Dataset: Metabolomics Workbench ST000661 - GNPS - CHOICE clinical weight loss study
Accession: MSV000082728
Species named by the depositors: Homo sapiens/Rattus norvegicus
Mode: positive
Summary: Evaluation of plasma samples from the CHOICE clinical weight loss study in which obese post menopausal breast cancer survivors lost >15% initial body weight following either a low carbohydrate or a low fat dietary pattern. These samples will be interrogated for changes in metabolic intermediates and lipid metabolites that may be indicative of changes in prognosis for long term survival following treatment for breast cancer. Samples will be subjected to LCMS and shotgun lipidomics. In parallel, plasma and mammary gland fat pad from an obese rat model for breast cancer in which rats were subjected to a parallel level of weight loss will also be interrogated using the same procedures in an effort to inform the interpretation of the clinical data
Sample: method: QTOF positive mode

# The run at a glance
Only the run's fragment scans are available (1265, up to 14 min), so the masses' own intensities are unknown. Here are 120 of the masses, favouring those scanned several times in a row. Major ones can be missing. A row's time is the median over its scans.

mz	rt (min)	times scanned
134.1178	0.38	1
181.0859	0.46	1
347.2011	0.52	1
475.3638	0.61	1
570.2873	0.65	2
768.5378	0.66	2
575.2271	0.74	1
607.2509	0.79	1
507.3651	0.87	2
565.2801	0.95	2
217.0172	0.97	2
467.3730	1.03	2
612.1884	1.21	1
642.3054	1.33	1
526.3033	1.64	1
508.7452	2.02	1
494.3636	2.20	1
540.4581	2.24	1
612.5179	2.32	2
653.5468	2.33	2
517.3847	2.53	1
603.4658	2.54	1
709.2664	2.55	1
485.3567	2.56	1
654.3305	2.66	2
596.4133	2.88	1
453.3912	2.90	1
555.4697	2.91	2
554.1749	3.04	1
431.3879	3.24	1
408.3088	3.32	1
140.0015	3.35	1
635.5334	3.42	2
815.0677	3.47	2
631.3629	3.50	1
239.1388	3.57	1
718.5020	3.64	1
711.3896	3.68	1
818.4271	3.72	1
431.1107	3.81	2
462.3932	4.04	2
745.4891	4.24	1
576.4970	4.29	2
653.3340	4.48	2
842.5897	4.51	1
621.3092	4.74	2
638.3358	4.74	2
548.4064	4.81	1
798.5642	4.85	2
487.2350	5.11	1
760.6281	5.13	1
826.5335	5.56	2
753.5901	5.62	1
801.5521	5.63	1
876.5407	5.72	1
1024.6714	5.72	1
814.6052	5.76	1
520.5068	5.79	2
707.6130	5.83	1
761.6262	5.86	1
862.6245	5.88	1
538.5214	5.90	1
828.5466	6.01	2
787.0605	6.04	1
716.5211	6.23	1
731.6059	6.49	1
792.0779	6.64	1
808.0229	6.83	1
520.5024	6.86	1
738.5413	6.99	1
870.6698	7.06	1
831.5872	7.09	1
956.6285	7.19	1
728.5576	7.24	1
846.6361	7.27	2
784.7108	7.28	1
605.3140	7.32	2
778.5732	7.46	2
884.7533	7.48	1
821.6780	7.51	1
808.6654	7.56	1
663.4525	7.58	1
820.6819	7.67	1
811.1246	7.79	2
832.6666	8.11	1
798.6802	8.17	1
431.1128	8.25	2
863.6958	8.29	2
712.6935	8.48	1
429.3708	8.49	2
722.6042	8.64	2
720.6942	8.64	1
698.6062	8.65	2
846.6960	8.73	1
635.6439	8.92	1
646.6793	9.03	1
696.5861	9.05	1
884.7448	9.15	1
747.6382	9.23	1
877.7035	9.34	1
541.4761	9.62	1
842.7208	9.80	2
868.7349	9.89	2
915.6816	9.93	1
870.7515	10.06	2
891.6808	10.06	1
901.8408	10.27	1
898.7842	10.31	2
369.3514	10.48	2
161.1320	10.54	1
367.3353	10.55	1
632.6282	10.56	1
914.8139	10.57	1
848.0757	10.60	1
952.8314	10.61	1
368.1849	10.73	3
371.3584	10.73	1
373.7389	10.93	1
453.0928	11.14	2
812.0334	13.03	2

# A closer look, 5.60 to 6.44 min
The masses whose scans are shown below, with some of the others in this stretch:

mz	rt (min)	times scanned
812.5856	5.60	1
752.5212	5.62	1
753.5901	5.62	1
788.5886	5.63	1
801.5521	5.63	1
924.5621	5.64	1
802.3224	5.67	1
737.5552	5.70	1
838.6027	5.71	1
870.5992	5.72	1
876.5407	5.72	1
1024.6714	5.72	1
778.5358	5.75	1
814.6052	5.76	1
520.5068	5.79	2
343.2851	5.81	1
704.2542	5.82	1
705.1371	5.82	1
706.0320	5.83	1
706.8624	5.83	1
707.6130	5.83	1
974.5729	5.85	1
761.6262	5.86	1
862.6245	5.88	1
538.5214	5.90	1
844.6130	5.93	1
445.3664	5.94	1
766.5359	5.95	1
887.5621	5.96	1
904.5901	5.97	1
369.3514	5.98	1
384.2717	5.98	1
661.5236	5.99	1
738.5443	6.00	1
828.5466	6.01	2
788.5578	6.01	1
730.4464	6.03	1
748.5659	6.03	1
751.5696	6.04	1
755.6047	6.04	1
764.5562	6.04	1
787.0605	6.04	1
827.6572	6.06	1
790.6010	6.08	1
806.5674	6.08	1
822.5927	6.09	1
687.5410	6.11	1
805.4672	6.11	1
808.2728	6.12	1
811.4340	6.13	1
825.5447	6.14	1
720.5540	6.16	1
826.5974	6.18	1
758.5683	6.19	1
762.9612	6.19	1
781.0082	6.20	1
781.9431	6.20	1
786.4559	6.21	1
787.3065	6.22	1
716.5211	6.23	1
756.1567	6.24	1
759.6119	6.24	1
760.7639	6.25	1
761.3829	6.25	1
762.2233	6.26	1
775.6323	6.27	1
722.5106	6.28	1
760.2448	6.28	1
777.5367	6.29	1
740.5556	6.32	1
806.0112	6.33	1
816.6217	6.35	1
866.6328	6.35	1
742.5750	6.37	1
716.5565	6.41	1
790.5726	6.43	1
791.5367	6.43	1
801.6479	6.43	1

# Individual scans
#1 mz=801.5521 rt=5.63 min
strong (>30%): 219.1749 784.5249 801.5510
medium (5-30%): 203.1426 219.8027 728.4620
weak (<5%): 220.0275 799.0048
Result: [M+NH4]+ of C48H69N3O6; best candidate, uncertain: Irganox 3114, CC(C)(C)c1cc(Cn2c(=O)n(Cc3cc(C(C)(C)C)c(O)c(C(C)(C)C)c3)c(=O)n(Cc3cc(C(C)(C)C)c(O)c(C(C)(C)C)c3)c2=O)cc(C(C)(C)C)c1O.
Chance of each structure for C48H69N3O6 [M+NH4]+:
- Irganox 3114, CC(C)(C)c1cc(Cn2c(=O)n(Cc3cc(C(C)(C)C)c(O)c(C(C)(C)C)c3)c(=O)n(Cc3cc(C(C)(C)C)c(O)c(C(C)(C)C)c3)c2=O)cc(C(C)(C)C)c1O, p=0.66
- not listed, p=0.34
Annotated peaks:
- 203.1426 = C14H19O+
- 219.1749 = C15H23O+
- 728.4620 = C44H62N3O6+ (C4H11N lost)
- 784.5249 = C48H70N3O6+ (NH3 lost)
- 801.5510 = C48H73N4O6+ (precursor)

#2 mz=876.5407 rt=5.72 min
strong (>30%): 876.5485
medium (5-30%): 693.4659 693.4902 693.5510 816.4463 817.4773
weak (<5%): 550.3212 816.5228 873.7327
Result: Ion formula probably C55H74NO8+.

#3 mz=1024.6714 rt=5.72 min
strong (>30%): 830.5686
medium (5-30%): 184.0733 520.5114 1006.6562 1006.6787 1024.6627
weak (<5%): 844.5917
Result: Likely formula C52H97NO18 ([M+H]+, ion C52H98NO18+). This scan alone may not settle the call.
Chance of each structure for C52H97NO18 [M+H]+:
- CCCCCCCCCCCCCC=CC(O)C(COC1OC(CO)C(OC2OC(CO)C(OC3OC(CO)C(O)C(O)C3O)C(O)C2O)C(O)C1O)NC(=O)CCCCCCCCCCCCCCC, p=0.13
- CCCCCCCCCCCCCC=CC(O)C(COC1OC(COC2OC(COC3OC(CO)C(O)C(O)C3O)C(O)C(O)C2O)C(O)C(O)C1O)NC(=O)CCCCCCCCCCCCCCC, p=0.03
- not listed, p=0.84
Annotated peaks:
- 830.5686 = C44H80NO13+

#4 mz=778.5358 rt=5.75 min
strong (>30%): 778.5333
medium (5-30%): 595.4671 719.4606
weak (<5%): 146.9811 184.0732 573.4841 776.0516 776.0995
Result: Ion formula probably C42H78NNaO8P+. Likely class: Glycerophospholipids.
Annotated peaks:
- 146.9811 = C2H5NaO4P+
- 719.4606 = C39H69NaO8P+ (C3H9N lost)
- 778.5333 = C42H78NNaO8P+ (precursor)

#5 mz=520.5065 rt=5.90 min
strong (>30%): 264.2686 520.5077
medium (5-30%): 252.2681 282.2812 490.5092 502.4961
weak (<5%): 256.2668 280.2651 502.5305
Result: The ion is C34H66NO2+. Likely class: Sphingolipids.
Annotated peaks:
- 252.2681 = C17H34N+
- 264.2686 = C18H34N+
- 282.2812 = C18H36NO+
- 502.4961 = C34H64NO+ (H2O lost)
- 520.5077 = C34H66NO2+ (precursor)

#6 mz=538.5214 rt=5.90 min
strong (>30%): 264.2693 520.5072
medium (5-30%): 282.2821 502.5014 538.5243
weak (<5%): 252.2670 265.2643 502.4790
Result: [M+H]+ of Cer 18:1;O2/16:0, C34H67NO3 (rule-based lipid annotation).
Annotated peaks:
- 264.2693 = C18H34N+
- 502.5014 = C34H64NO+ (2 H2O lost)
- 520.5072 = C34H66NO2+ (H2O lost)
- 538.5243 = C34H68NO3+ (precursor)

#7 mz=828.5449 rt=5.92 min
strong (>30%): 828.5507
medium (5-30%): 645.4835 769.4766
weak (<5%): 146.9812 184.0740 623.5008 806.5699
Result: Likely formula C46H80NO8P ([M+Na]+, ion C46H80NNaO8P+).
Annotated peaks:
- 146.9812 = C2H5NaO4P+
- 769.4766 = C43H71NaO8P+ (C3H9N lost)
- 828.5507 = C46H80NNaO8P+ (precursor)

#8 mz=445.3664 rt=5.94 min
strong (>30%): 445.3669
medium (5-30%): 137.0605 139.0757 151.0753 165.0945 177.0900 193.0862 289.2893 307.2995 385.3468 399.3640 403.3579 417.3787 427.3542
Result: The ion is C29H49O3+.
Annotated peaks:
- 137.0605 = C8H9O2+
- 139.0757 = C8H11O2+
- 151.0753 = C9H11O2+
- 177.0900 = C11H13O2+
- 193.0862 = C11H13O3+
- 289.2893 = C21H37+
- 307.2995 = C21H39O+
- 385.3468 = C27H45O+ (C2H4O2 lost)
- 399.3640 = C28H47O+ (CH2O2 lost)
- 403.3579 = C27H47O2+ (C2H2O lost)
- 445.3669 = C29H49O3+ (precursor)

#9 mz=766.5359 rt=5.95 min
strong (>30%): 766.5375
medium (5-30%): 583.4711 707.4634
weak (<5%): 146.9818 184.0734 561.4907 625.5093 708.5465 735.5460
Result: The ion is C41H78NNaO8P+.
Annotated peaks:
- 146.9818 = C2H5NaO4P+
- 707.4634 = C38H69NaO8P+ (C3H9N lost)
- 766.5375 = C41H78NNaO8P+ (precursor)

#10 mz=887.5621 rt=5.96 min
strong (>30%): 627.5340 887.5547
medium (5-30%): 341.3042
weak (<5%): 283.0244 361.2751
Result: A weak lead: PI 38:4, C47H83O13P, [M+H]+.
Annotated peaks:
- 341.3042 = C21H41O3+
- 627.5340 = C41H71O4+
- 887.5547 = C47H84O13P+ (precursor)

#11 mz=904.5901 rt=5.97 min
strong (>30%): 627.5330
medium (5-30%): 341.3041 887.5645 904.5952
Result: Elutes with scan 10, and the two masses fit one molecule, C47H83O13P, as [M+H]+ there and [M+NH4]+ here. [M+NH4]+ of PI 38:4, C47H83O13P (rule-based lipid annotation).
Annotated peaks:
- 341.3041 = C21H41O3+
- 627.5330 = C41H71O4+
- 887.5645 = C47H84O13P+ (NH3 lost)
- 904.5952 = C47H87NO13P+ (precursor)

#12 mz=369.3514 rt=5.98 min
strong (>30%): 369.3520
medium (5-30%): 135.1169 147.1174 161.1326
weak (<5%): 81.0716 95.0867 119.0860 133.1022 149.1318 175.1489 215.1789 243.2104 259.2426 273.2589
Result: The ion is C27H45+.
Annotated peaks:
- 95.0867 = C7H11+
- 119.0860 = C9H11+
- 133.1022 = C10H13+
- 135.1169 = C10H15+
- 147.1174 = C11H15+
- 149.1318 = C11H17+
- 161.1326 = C12H17+
- 175.1489 = C13H19+
- 215.1789 = C16H23+
- 243.2104 = C18H27+
- 259.2426 = C19H31+
- 273.2589 = C20H33+ (C7H12 lost)
- 369.3520 = C27H45+ (precursor)

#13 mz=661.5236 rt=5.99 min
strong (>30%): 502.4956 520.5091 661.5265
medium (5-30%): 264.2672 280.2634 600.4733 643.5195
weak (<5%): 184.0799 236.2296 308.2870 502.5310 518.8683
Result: Lipid PE-Cer 34:1;O2 (C36H73N2O6P, [M+H]+); chains and positions are not fixed.
Annotated peaks:
- 264.2672 = C18H34N+
- 280.2634 = C18H34NO+
- 502.4956 = C34H64NO+
- 520.5091 = C34H66NO2+
- 600.4733 = C34H67NO5P+ (C2H7NO lost)
- 643.5195 = C36H72N2O5P+ (H2O lost)
- 661.5265 = C36H74N2O6P+ (precursor)

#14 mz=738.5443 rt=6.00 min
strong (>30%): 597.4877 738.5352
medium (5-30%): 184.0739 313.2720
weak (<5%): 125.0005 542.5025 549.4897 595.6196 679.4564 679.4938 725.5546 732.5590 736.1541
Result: Ranked ion formulas (unconfirmed): C42H77NO7P+, score 0.18. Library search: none.

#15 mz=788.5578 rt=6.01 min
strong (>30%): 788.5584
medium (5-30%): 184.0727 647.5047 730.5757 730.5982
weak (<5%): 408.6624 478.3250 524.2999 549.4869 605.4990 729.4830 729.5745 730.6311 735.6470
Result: Ion formula probably C46H79NO7P+. Another ion of the same compound would help confirm this.
Annotated peaks:
- 184.0727 = C5H15NO4P+
- 729.4830 = C43H70O7P+ (C3H9N lost)
- 788.5584 = C46H79NO7P+ (precursor)

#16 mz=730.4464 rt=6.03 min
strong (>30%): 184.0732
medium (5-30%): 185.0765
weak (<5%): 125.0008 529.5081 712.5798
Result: Precursor ion composition C41H65NO8P+; no structure assigned.
Annotated peaks:
- 184.0732 = C5H15NO4P+

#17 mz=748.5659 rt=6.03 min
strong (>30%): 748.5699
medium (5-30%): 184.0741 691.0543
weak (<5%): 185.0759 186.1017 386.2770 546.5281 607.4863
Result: Likely the lipid LPC 36:5 (C44H80NO7P, [M+H-H2O]+). This scan alone may not settle the call.
Annotated peaks:
- 184.0741 = C5H15NO4P+
- 546.5281 = C36H68NO2+
- 607.4863 = C37H68O4P+
- 748.5699 = C44H79NO6P+ (precursor)

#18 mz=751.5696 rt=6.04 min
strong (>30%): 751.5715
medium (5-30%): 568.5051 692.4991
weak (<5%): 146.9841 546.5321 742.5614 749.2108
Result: Lipid SM 36:2;O2 (C41H81N2O6P, [M+Na]+); chains and positions are not fixed.
Annotated peaks:
- 692.4991 = C38H72NNaO6P+ (C3H9N lost)
- 751.5715 = C41H81N2NaO6P+ (precursor)

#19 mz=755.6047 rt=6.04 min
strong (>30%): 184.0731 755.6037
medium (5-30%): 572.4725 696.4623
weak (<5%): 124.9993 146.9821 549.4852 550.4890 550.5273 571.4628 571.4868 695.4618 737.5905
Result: Likely formula C43H83N2O6P ([M+H]+, ion C43H84N2O6P+). Likely class: Sphingolipids.
Annotated peaks:
- 184.0731 = C5H15NO4P+
- 755.6037 = C43H84N2O6P+ (precursor)

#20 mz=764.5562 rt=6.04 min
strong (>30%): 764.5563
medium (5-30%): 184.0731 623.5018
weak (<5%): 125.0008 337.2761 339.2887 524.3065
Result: ether phosphatidylcholine; PC O-36:6; C44H78NO7P; [M+H]+.
Annotated peaks:
- 184.0731 = C5H15NO4P+
- 764.5563 = C44H79NO7P+ (precursor)

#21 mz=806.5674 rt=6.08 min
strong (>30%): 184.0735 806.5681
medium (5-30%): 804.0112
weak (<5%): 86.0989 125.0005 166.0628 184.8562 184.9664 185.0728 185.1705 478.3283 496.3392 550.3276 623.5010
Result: Appears at about the same time as scan 7, and the two masses fit one molecule, C46H80NO8P, as [M+Na]+ there and [M+H]+ here. Lipid: PC 38:6 (C46H80NO8P, [M+H]+).
Annotated peaks:
- 125.0005 = C2H6O4P+
- 184.0735 = C5H15NO4P+
- 806.5681 = C46H81NO8P+ (precursor)

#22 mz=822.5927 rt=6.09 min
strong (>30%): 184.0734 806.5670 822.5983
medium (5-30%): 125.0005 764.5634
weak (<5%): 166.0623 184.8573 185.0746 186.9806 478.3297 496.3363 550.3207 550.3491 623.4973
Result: Ion formula probably C47H85NO8P+.
Annotated peaks:
- 125.0005 = C2H6O4P+
- 166.0623 = C5H13NO3P+
- 184.0734 = C5H15NO4P+
- 478.3297 = C24H49NO6P+
- 623.4973 = C34H72O7P+
- 764.5634 = C44H79NO7P+ (C3H6O lost)
- 806.5670 = C46H81NO8P+ (CH4 lost)
- 822.5983 = C47H85NO8P+ (precursor)

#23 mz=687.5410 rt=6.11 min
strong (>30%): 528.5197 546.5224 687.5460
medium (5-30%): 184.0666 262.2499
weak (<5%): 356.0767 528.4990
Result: Likely the lipid PE-Cer 36:2;O2 (C38H75N2O6P, [M+H]+).
Annotated peaks:
- 546.5224 = C36H68NO2+
- 687.5460 = C38H76N2O6P+ (precursor)

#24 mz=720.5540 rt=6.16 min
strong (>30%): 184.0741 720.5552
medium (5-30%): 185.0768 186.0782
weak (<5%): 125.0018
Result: Fragments are those of a phosphatidylcholine. Mass fits PC 31:0, C39H78NO8P, as [M+H]+.
Annotated peaks:
- 184.0741 = C5H15NO4P+
- 720.5552 = C39H79NO8P+ (precursor)

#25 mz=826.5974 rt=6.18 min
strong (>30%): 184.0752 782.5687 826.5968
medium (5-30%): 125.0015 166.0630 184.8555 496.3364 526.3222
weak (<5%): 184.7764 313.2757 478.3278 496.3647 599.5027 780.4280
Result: A weak lead: PC 38:4;O, C46H84NO9P, [M+H]+.
Annotated peaks:
- 166.0630 = C5H13NO3P+
- 184.0752 = C12H10NO+
- 478.3278 = C24H49NO6P+
- 782.5687 = C44H81NO8P+ (C2H4O lost)
- 826.5968 = C46H85NO9P+ (precursor)

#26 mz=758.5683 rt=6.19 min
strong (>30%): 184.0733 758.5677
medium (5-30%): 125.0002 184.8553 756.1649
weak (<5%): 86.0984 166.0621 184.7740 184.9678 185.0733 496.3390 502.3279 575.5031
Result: phosphatidylcholine; PC 34:2; C42H80NO8P; [M+H]+. Sum composition; the individual chains are not resolved.
Annotated peaks:
- 125.0002 = C2H6O4P+
- 184.0733 = C5H15NO4P+
- 496.3390 = C24H51NO7P+
- 758.5677 = C42H81NO8P+ (precursor)

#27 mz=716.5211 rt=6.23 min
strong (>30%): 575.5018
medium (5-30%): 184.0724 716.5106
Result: The ion is C39H75NO8P+. Likely class: Glycerophospholipids.
Annotated peaks:
- 184.0724 = C5H15NO4P+
- 575.5018 = C37H67O4+

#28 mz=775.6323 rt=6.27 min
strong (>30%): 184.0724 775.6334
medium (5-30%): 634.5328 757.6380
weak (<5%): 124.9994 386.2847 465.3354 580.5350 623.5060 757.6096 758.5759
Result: Likely the lipid SM 38:1;O3 (C43H88N2O7P, [M]+).
Annotated peaks:
- 184.0724 = C5H15NO4P+
- 465.3354 = C24H50O6P+
- 775.6334 = C43H88N2O7P+ (precursor)

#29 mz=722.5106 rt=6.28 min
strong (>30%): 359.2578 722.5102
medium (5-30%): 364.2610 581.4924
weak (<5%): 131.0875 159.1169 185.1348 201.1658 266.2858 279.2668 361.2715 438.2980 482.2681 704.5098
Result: Likely formula C41H72NO7P ([M+H]+, ion C41H73NO7P+).
Annotated peaks:
- 266.2858 = C18H36N+
- 279.2668 = C19H35O+
- 359.2578 = C23H35O3+
- 364.2610 = C18H39NO4P+
- 438.2980 = C21H45NO6P+
- 482.2681 = C25H41NO6P+
- 581.4924 = C39H65O3+
- 722.5102 = C41H73NO7P+ (precursor)

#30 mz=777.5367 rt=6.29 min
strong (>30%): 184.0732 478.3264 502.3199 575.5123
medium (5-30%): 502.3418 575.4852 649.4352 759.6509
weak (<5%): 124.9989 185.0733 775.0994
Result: Likely the lipid PS 34:2 (C40H74NO10P, [M+NH4]+).
Annotated peaks:
- 184.0732 = C5H15NO4P+
- 502.3199 = C25H47N2O6P+•
- 575.4852 = C33H67O7+

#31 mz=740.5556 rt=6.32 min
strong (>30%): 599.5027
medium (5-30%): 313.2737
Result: Ion formula probably C42H79NO7P+. This scan alone may not settle the call.
Annotated peaks:
- 313.2737 = C19H37O3+
- 599.5027 = C39H67O4+

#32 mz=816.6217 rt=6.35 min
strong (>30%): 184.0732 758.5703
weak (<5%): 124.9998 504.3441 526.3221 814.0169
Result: A weak lead: SM 39:4;O4, C44H83N2O8P, [M+NH4]+.
Annotated peaks:
- 758.5703 = C42H81NO8P+ (C2H6N2 lost)

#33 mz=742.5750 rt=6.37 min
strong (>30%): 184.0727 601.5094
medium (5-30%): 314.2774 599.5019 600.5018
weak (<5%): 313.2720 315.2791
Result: Likely the lipid PC O-34:3 (C42H80NO7P, [M+H]+). This scan alone may not settle the call.
Annotated peaks:
- 184.0727 = C5H15NO4P+
- 313.2720 = C19H37O3+
- 599.5019 = C39H67O4+

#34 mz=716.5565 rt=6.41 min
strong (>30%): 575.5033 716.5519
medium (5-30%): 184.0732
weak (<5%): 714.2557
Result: Ranked ion formulas (unconfirmed): C40H79NO7P+, score 0.56. The first would be C40H78NO7P as [M+H]+. Under C40H79NO7P+: peaks explained: 575.5033 C37H67O4+, 184.0732 C5H15NO4P+. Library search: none.

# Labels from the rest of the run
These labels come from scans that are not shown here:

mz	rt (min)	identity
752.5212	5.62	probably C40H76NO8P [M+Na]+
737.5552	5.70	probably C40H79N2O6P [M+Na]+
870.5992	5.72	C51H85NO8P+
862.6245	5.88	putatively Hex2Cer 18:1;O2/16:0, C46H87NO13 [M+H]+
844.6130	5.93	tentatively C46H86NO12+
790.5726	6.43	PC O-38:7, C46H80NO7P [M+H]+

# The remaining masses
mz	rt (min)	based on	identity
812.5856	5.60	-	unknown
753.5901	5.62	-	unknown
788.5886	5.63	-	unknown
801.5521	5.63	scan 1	tentatively Irganox 3114, C48H69N3O6 [M+NH4]+, usually a lab contaminant
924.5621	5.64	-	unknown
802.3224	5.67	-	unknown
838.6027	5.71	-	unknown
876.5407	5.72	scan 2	tentatively C55H74NO8+
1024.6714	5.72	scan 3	probably C52H97NO18 [M+H]+
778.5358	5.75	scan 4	tentatively C42H78NNaO8P+
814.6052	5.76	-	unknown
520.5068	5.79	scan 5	C34H66NO2+
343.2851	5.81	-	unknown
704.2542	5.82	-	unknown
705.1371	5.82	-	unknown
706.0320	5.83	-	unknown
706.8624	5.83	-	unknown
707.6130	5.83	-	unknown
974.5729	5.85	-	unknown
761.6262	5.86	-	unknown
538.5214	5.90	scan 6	Cer 18:1;O2/16:0, C34H67NO3 [M+H]+
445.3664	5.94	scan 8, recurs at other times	C29H49O3+ (perhaps background, or a peak's tail)
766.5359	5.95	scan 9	C41H78NNaO8P+
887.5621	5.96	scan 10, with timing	probably [M+H]+ of the molecule that gives 904.5901 (PI 38:4)
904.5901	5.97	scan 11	PI 38:4, C47H83O13P [M+NH4]+
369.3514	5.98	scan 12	C27H45+
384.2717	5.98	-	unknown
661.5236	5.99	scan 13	PE-Cer 34:1;O2, C36H73N2O6P [M+H]+
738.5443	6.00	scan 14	unknown
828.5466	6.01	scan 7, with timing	probably [M+Na]+ of the molecule that gives 806.5674 (PC 38:6)
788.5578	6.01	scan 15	tentatively C46H79NO7P+
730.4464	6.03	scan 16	C41H65NO8P+
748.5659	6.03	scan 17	likely LPC 36:5, C44H80NO7P [M+H-H2O]+
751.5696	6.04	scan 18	SM 36:2;O2, C41H81N2O6P [M+Na]+
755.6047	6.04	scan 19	probably C43H83N2O6P [M+H]+
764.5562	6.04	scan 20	PC O-36:6, C44H78NO7P [M+H]+
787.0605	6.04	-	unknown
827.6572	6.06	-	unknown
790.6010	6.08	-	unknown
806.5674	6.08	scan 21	PC 38:6, C46H80NO8P [M+H]+
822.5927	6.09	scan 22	tentatively C47H85NO8P+
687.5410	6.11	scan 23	likely PE-Cer 36:2;O2, C38H75N2O6P [M+H]+
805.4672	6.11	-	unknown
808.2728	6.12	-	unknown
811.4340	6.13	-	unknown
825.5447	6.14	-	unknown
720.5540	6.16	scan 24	PC 31:0, C39H78NO8P [M+H]+
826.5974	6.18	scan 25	tentatively PC 38:4;O, C46H84NO9P [M+H]+
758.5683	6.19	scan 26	PC 34:2, C42H80NO8P [M+H]+
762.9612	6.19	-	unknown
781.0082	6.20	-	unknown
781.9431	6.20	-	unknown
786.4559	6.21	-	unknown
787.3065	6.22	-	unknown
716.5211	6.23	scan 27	C39H75NO8P+
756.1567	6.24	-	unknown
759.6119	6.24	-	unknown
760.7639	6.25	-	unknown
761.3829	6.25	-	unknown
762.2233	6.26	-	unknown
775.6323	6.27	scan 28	likely SM 38:1;O3, C43H88N2O7P [M]+
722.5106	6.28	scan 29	probably C41H72NO7P [M+H]+
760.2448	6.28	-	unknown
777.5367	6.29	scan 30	likely PS 34:2, C40H74NO10P [M+NH4]+
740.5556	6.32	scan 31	tentatively C42H79NO7P+
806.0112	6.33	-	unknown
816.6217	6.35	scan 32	tentatively SM 39:4;O4, C44H83N2O8P [M+NH4]+
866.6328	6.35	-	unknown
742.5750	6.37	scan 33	likely PC O-34:3, C42H80NO7P [M+H]+
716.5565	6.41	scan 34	unknown
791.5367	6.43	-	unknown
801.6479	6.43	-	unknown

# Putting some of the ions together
- At 5.97 min, 2 masses probably come from one molecule, PI 38:4 (C47H83O13P): 904.5901 [M+NH4]+ and 887.5621 [M+H]+.
- At 6.08 min, 2 masses probably come from one molecule, PC 38:6 (C46H80NO8P): 806.5674 [M+H]+ and 828.5466 [M+Na]+.